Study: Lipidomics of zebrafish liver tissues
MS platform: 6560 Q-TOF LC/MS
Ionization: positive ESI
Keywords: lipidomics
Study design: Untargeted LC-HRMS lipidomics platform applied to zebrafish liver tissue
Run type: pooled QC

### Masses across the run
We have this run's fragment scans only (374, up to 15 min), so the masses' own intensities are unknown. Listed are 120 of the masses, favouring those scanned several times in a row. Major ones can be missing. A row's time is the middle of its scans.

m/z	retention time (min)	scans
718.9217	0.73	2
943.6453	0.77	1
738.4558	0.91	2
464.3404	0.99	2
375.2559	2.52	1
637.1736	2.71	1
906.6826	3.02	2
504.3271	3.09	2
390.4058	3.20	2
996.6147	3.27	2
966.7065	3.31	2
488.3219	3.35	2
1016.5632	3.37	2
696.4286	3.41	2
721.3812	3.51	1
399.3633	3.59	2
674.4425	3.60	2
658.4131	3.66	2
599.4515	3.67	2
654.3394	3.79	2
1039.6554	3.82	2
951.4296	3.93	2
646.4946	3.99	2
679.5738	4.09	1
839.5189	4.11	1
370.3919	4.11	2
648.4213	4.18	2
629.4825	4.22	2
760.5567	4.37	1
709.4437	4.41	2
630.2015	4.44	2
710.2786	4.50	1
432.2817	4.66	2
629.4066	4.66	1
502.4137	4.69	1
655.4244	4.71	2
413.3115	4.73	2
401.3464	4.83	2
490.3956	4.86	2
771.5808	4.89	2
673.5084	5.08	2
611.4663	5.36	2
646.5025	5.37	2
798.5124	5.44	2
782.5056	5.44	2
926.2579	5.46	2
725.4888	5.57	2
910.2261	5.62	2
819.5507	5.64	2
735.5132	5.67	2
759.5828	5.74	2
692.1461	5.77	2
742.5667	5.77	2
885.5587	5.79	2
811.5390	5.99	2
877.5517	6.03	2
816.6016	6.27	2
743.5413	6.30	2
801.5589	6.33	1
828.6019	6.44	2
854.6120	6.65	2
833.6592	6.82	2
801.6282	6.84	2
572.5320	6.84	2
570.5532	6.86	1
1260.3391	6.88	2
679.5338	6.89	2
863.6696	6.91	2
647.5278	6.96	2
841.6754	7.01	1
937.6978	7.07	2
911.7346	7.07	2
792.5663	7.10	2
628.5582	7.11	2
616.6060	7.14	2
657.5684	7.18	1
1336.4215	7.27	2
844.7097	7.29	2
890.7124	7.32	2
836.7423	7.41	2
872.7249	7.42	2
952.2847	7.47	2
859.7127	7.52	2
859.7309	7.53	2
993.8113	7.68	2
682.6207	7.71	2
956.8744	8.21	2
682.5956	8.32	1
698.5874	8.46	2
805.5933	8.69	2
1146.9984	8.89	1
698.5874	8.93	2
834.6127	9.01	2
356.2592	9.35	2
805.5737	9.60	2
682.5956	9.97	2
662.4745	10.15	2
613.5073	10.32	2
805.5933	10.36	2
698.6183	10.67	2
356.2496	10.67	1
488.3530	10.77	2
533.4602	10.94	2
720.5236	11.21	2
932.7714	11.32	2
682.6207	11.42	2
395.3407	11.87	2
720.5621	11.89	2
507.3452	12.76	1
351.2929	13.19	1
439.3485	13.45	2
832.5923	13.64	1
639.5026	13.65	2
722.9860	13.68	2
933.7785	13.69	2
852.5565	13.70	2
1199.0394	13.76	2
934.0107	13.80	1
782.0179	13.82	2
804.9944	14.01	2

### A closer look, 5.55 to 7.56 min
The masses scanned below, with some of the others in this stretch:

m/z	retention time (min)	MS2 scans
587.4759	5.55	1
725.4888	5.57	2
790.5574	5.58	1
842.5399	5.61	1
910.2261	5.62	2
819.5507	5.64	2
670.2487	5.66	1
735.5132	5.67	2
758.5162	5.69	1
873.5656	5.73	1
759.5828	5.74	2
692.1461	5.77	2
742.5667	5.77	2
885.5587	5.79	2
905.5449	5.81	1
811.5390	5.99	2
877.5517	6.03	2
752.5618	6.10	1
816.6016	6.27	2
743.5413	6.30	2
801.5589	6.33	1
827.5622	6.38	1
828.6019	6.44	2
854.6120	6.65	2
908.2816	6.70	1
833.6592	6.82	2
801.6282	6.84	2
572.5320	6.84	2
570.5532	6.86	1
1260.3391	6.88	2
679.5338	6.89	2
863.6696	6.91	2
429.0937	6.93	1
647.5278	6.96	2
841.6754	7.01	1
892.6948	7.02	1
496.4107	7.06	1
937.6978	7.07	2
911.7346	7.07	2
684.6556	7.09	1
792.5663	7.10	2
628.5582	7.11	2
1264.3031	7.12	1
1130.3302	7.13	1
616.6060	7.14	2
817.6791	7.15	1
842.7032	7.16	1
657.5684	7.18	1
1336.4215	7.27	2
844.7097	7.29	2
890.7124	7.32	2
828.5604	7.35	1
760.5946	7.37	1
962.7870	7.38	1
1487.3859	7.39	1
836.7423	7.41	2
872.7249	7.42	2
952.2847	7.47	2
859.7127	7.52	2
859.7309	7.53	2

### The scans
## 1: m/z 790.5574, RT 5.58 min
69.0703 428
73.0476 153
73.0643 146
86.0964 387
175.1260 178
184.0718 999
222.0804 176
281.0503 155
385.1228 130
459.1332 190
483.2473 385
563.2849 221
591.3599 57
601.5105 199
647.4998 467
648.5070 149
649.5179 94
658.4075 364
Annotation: Low-mass fragments fit 86.0964 C5H12N+, 69.0703 C5H9+.

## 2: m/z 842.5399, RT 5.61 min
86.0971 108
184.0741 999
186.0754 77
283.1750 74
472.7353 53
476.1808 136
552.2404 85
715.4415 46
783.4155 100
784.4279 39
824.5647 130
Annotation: Tentative composition C48H77NO9P+. Likely class: Glycerophospholipids.
Assigned peaks: 86.0971: C5H12N+ | 184.0741: C5H15NO4P+ | 186.0754: C8H12NO4+ | 476.1808: C24H31NO7P+

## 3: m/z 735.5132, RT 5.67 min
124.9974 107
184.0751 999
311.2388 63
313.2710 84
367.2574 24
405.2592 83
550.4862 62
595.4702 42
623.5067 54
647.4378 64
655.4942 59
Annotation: Likely the lipid SM 36:7;O3 (C41H71N2O7P, [M+H]+).
Assigned peaks: 124.9974: C4HN2O3+ | 184.0751: C12H10NO+

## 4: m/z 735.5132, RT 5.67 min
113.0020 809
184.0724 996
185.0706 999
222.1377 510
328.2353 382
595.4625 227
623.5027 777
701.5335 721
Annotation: Likely the lipid SM 36:7;O3 (C41H71N2O7P, [M+H]+). A better scan would help confirm this.
Assigned peaks: 184.0724: C5H15NO4P+ | 185.0706: C11H9N2O+

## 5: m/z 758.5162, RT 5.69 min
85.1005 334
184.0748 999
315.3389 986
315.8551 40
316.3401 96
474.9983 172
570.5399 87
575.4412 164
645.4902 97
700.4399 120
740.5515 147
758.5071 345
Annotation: Tentatively the lipid PC 36:7 (C44H74NO8P, [M+H-H2O]+).
Assigned peaks: 85.1005: C6H13+ | 184.0748: C12H10NO+ | 575.4412: C32H64O6P+ | 645.4902: C43H65O4+ | 758.5071: precursor

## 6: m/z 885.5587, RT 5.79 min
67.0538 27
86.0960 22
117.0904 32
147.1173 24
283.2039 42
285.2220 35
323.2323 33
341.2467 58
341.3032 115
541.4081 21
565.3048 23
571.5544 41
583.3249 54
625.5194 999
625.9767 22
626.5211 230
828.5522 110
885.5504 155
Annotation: C47H82O13P+; most likely C47H81O13P as [M+H]+. No structure assigned.
Assigned peaks: 341.3032: C21H41O3+ | 583.3249: C27H52O11P+ | 828.5522: C45H81O11P+• | 885.5504: precursor

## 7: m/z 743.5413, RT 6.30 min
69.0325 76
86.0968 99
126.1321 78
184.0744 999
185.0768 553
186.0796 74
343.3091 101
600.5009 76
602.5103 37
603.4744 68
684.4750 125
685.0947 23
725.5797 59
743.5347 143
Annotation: Tentative composition C40H76N2O8P+.
Assigned peaks: 69.0325: C4H5O+ | 86.0968: C5H12N+ | 343.3091: C23H39N2+ | 600.5009: C38H66NO4+ | 684.4750: C38H69O8P+• | 743.5347: precursor

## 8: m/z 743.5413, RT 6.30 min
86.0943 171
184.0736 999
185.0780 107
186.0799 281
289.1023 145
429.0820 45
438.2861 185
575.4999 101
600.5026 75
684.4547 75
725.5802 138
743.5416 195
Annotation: Tentative composition C40H76N2O8P+.

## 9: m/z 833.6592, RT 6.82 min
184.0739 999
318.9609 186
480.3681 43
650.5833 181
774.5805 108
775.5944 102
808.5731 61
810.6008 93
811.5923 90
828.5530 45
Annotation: Tentatively the lipid SM 44:6;O2 (C49H89N2O6P, [M+H]+).
Assigned peaks: 184.0739: C5H15NO4P+ | 774.5805: C46H81NO6P+ | 775.5944: C47H84O6P+

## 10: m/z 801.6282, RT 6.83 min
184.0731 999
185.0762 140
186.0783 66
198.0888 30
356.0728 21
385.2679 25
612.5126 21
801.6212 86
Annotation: Tentative composition C45H87NO8P+.

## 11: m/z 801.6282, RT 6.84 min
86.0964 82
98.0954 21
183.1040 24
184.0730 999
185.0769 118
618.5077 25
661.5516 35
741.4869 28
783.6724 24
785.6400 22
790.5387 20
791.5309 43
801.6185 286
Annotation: Tentative composition C45H87NO8P+.

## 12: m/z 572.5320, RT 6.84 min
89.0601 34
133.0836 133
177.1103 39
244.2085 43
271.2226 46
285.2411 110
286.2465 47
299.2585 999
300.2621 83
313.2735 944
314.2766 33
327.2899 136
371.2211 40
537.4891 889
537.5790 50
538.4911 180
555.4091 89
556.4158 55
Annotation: Lipid: DG 15:0_16:0 (C34H66O5, [M+NH4]+). Branching and the place of the chain on the backbone are not determined.
Assigned peaks: 285.2411: C17H33O3+ | 299.2585: C18H35O3+ | 313.2735: C19H37O3+ | 327.2899: C20H39O3+ | 537.4891: C34H65O4+

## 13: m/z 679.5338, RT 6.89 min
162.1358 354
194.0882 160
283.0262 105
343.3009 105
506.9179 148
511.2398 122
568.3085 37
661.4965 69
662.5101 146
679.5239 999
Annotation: Tentative composition C42H72NaO5+. This ion alone may not settle the call.

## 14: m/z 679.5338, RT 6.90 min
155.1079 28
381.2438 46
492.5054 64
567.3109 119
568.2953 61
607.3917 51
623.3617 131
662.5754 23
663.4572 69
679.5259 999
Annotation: Tentative composition C42H72NaO5+. This ion alone may not settle the call.

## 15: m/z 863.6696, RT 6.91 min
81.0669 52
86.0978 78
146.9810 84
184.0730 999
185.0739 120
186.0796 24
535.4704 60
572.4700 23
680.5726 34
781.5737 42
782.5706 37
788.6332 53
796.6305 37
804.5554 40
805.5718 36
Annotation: Tentative composition C50H92N2O7P+.
Assigned peaks: 184.0730: C5H15NO4P+ | 788.6332: C48H87NO5P+

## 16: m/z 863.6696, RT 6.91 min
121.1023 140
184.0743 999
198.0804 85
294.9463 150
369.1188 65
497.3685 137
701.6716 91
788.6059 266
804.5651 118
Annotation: Tentative composition C50H92N2O7P+.
Assigned peaks: 369.1188: C16H22N2O6P+ | 497.3685: C24H54N2O6P+ | 788.6059: C48H85O6P+•

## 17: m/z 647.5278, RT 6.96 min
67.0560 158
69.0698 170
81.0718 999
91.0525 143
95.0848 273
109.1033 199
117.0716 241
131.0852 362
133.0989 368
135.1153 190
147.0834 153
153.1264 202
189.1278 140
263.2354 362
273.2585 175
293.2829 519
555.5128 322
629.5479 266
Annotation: Low-mass fragments fit 131.0852 C10H11+, 95.0848 C7H11+, 69.0698 C5H9+.

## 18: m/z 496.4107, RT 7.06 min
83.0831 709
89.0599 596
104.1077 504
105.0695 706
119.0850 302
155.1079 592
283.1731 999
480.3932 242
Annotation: Low-mass fragments fit 119.0850 C9H11+, 105.0695 C8H9+, 104.1077 C5H14NO+, 89.0599 C4H9O2+.

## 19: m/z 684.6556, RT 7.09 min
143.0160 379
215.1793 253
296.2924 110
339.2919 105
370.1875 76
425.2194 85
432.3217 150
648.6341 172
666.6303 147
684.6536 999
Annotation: Tentative composition C42H86NO5+.

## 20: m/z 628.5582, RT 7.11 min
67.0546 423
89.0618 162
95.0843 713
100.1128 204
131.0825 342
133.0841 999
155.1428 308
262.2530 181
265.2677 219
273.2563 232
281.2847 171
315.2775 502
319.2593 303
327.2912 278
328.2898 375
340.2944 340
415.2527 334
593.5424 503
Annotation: Low-mass fragments fit 100.1128 C6H14N+, 67.0546 C5H7+.

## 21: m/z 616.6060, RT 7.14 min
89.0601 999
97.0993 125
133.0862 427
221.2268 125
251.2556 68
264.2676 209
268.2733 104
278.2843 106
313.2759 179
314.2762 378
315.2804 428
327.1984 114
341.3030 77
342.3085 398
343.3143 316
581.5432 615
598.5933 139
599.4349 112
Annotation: Low-mass fragments fit 133.0862 C6H13O3+, 89.0601 C4H9O2+.

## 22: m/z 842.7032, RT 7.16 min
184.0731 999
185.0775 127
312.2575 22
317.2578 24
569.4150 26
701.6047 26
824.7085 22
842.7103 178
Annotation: Precursor ion composition C49H97NO7P+; no structure assigned.
Assigned peaks: 184.0731: C5H15NO4P+

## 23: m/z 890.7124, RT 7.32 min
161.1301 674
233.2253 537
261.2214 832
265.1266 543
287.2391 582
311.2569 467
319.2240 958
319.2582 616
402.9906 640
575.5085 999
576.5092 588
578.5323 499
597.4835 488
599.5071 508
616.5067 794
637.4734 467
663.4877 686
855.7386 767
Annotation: Unknown.

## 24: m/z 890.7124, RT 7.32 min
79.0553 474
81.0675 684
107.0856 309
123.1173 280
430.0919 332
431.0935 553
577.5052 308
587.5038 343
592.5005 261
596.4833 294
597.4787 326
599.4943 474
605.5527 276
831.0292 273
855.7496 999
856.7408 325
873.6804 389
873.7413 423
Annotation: Neutral losses: NH3 to 873.6804. Low-mass fragments fit 123.1173 C9H15+, 107.0856 C8H11+.

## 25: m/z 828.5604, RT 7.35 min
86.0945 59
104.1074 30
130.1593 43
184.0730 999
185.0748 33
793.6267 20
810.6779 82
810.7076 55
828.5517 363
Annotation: Fragments are those of a phosphatidylcholine. Mass fits PC 40:9, C48H78NO8P, as [M+H]+. Sum composition; the individual chains are not resolved.
Assigned peaks: 130.1593: C8H20N+ | 184.0730: C5H15NO4P+ | 828.5517: precursor

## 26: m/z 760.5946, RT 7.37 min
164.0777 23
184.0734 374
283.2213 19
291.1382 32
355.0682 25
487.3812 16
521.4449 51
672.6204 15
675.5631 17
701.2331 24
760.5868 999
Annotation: Level 3: PC 34:1 | C42H82NO8P | [M+H]+.
Assigned peaks: 184.0734: C5H15NO4P+ | 291.1382: C20H19O2+ | 760.5868: precursor

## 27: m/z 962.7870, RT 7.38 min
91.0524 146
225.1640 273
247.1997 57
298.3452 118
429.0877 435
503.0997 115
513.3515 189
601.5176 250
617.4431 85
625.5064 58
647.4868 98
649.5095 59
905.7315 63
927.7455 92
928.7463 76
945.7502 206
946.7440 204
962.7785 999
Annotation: Neutral losses: NH3 to 945.7502, H2O + NH3 to 927.7455.

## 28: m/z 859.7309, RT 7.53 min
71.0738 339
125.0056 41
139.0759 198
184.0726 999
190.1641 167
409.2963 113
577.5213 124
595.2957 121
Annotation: Tentative composition C49H100N2O7P+.
Assigned peaks: 139.0759: C8H11O2+ | 184.0726: C5H15NO4P+ | 577.5213: C37H69O4+

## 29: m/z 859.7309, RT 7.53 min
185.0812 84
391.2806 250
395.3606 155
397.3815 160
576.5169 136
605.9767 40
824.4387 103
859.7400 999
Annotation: Tentative composition C49H100N2O7P+. A better scan would help confirm this.

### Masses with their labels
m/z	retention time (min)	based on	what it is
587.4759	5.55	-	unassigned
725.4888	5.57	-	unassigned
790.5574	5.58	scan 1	unassigned
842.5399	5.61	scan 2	tentatively C48H77NO9P+
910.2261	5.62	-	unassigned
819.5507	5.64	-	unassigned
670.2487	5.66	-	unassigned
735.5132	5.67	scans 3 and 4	likely SM 36:7;O3, C41H71N2O7P [M+H]+
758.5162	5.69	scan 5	tentatively PC 36:7, C44H74NO8P [M+H-H2O]+
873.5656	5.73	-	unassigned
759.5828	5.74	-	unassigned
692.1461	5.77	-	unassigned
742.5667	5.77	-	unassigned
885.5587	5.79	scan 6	probably C47H81O13P [M+H]+
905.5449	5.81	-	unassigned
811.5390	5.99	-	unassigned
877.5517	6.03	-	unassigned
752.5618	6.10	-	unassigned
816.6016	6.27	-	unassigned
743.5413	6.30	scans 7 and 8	tentatively C40H76N2O8P+
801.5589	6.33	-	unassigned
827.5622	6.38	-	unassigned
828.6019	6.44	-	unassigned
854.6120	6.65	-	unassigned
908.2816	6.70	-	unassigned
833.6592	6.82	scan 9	tentatively SM 44:6;O2, C49H89N2O6P [M+H]+
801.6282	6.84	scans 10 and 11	perhaps an isotope peak of C45H87NO8P+
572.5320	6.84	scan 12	DG 15:0_16:0, C34H66O5 [M+NH4]+
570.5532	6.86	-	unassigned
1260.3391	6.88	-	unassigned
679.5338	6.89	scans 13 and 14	tentatively C42H72NaO5+
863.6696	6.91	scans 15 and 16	tentatively C50H92N2O7P+
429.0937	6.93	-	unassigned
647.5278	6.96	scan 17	unassigned
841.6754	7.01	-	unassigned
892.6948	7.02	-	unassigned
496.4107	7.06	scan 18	unassigned
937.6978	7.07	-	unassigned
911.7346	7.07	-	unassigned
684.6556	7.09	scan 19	tentatively C42H86NO5+
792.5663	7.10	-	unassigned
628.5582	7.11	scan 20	unassigned
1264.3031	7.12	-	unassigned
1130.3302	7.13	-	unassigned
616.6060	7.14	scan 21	unassigned
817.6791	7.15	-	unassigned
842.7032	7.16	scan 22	C49H97NO7P+
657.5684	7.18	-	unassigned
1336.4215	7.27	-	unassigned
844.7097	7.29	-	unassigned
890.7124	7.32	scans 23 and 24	unassigned
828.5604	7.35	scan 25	PC 40:9, C48H78NO8P [M+H]+
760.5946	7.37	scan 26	PC 34:1, C42H82NO8P [M+H]+
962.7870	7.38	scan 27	unassigned
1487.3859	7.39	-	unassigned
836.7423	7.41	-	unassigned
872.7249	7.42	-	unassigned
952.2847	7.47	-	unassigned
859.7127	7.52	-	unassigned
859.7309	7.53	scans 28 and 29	tentatively C49H100N2O7P+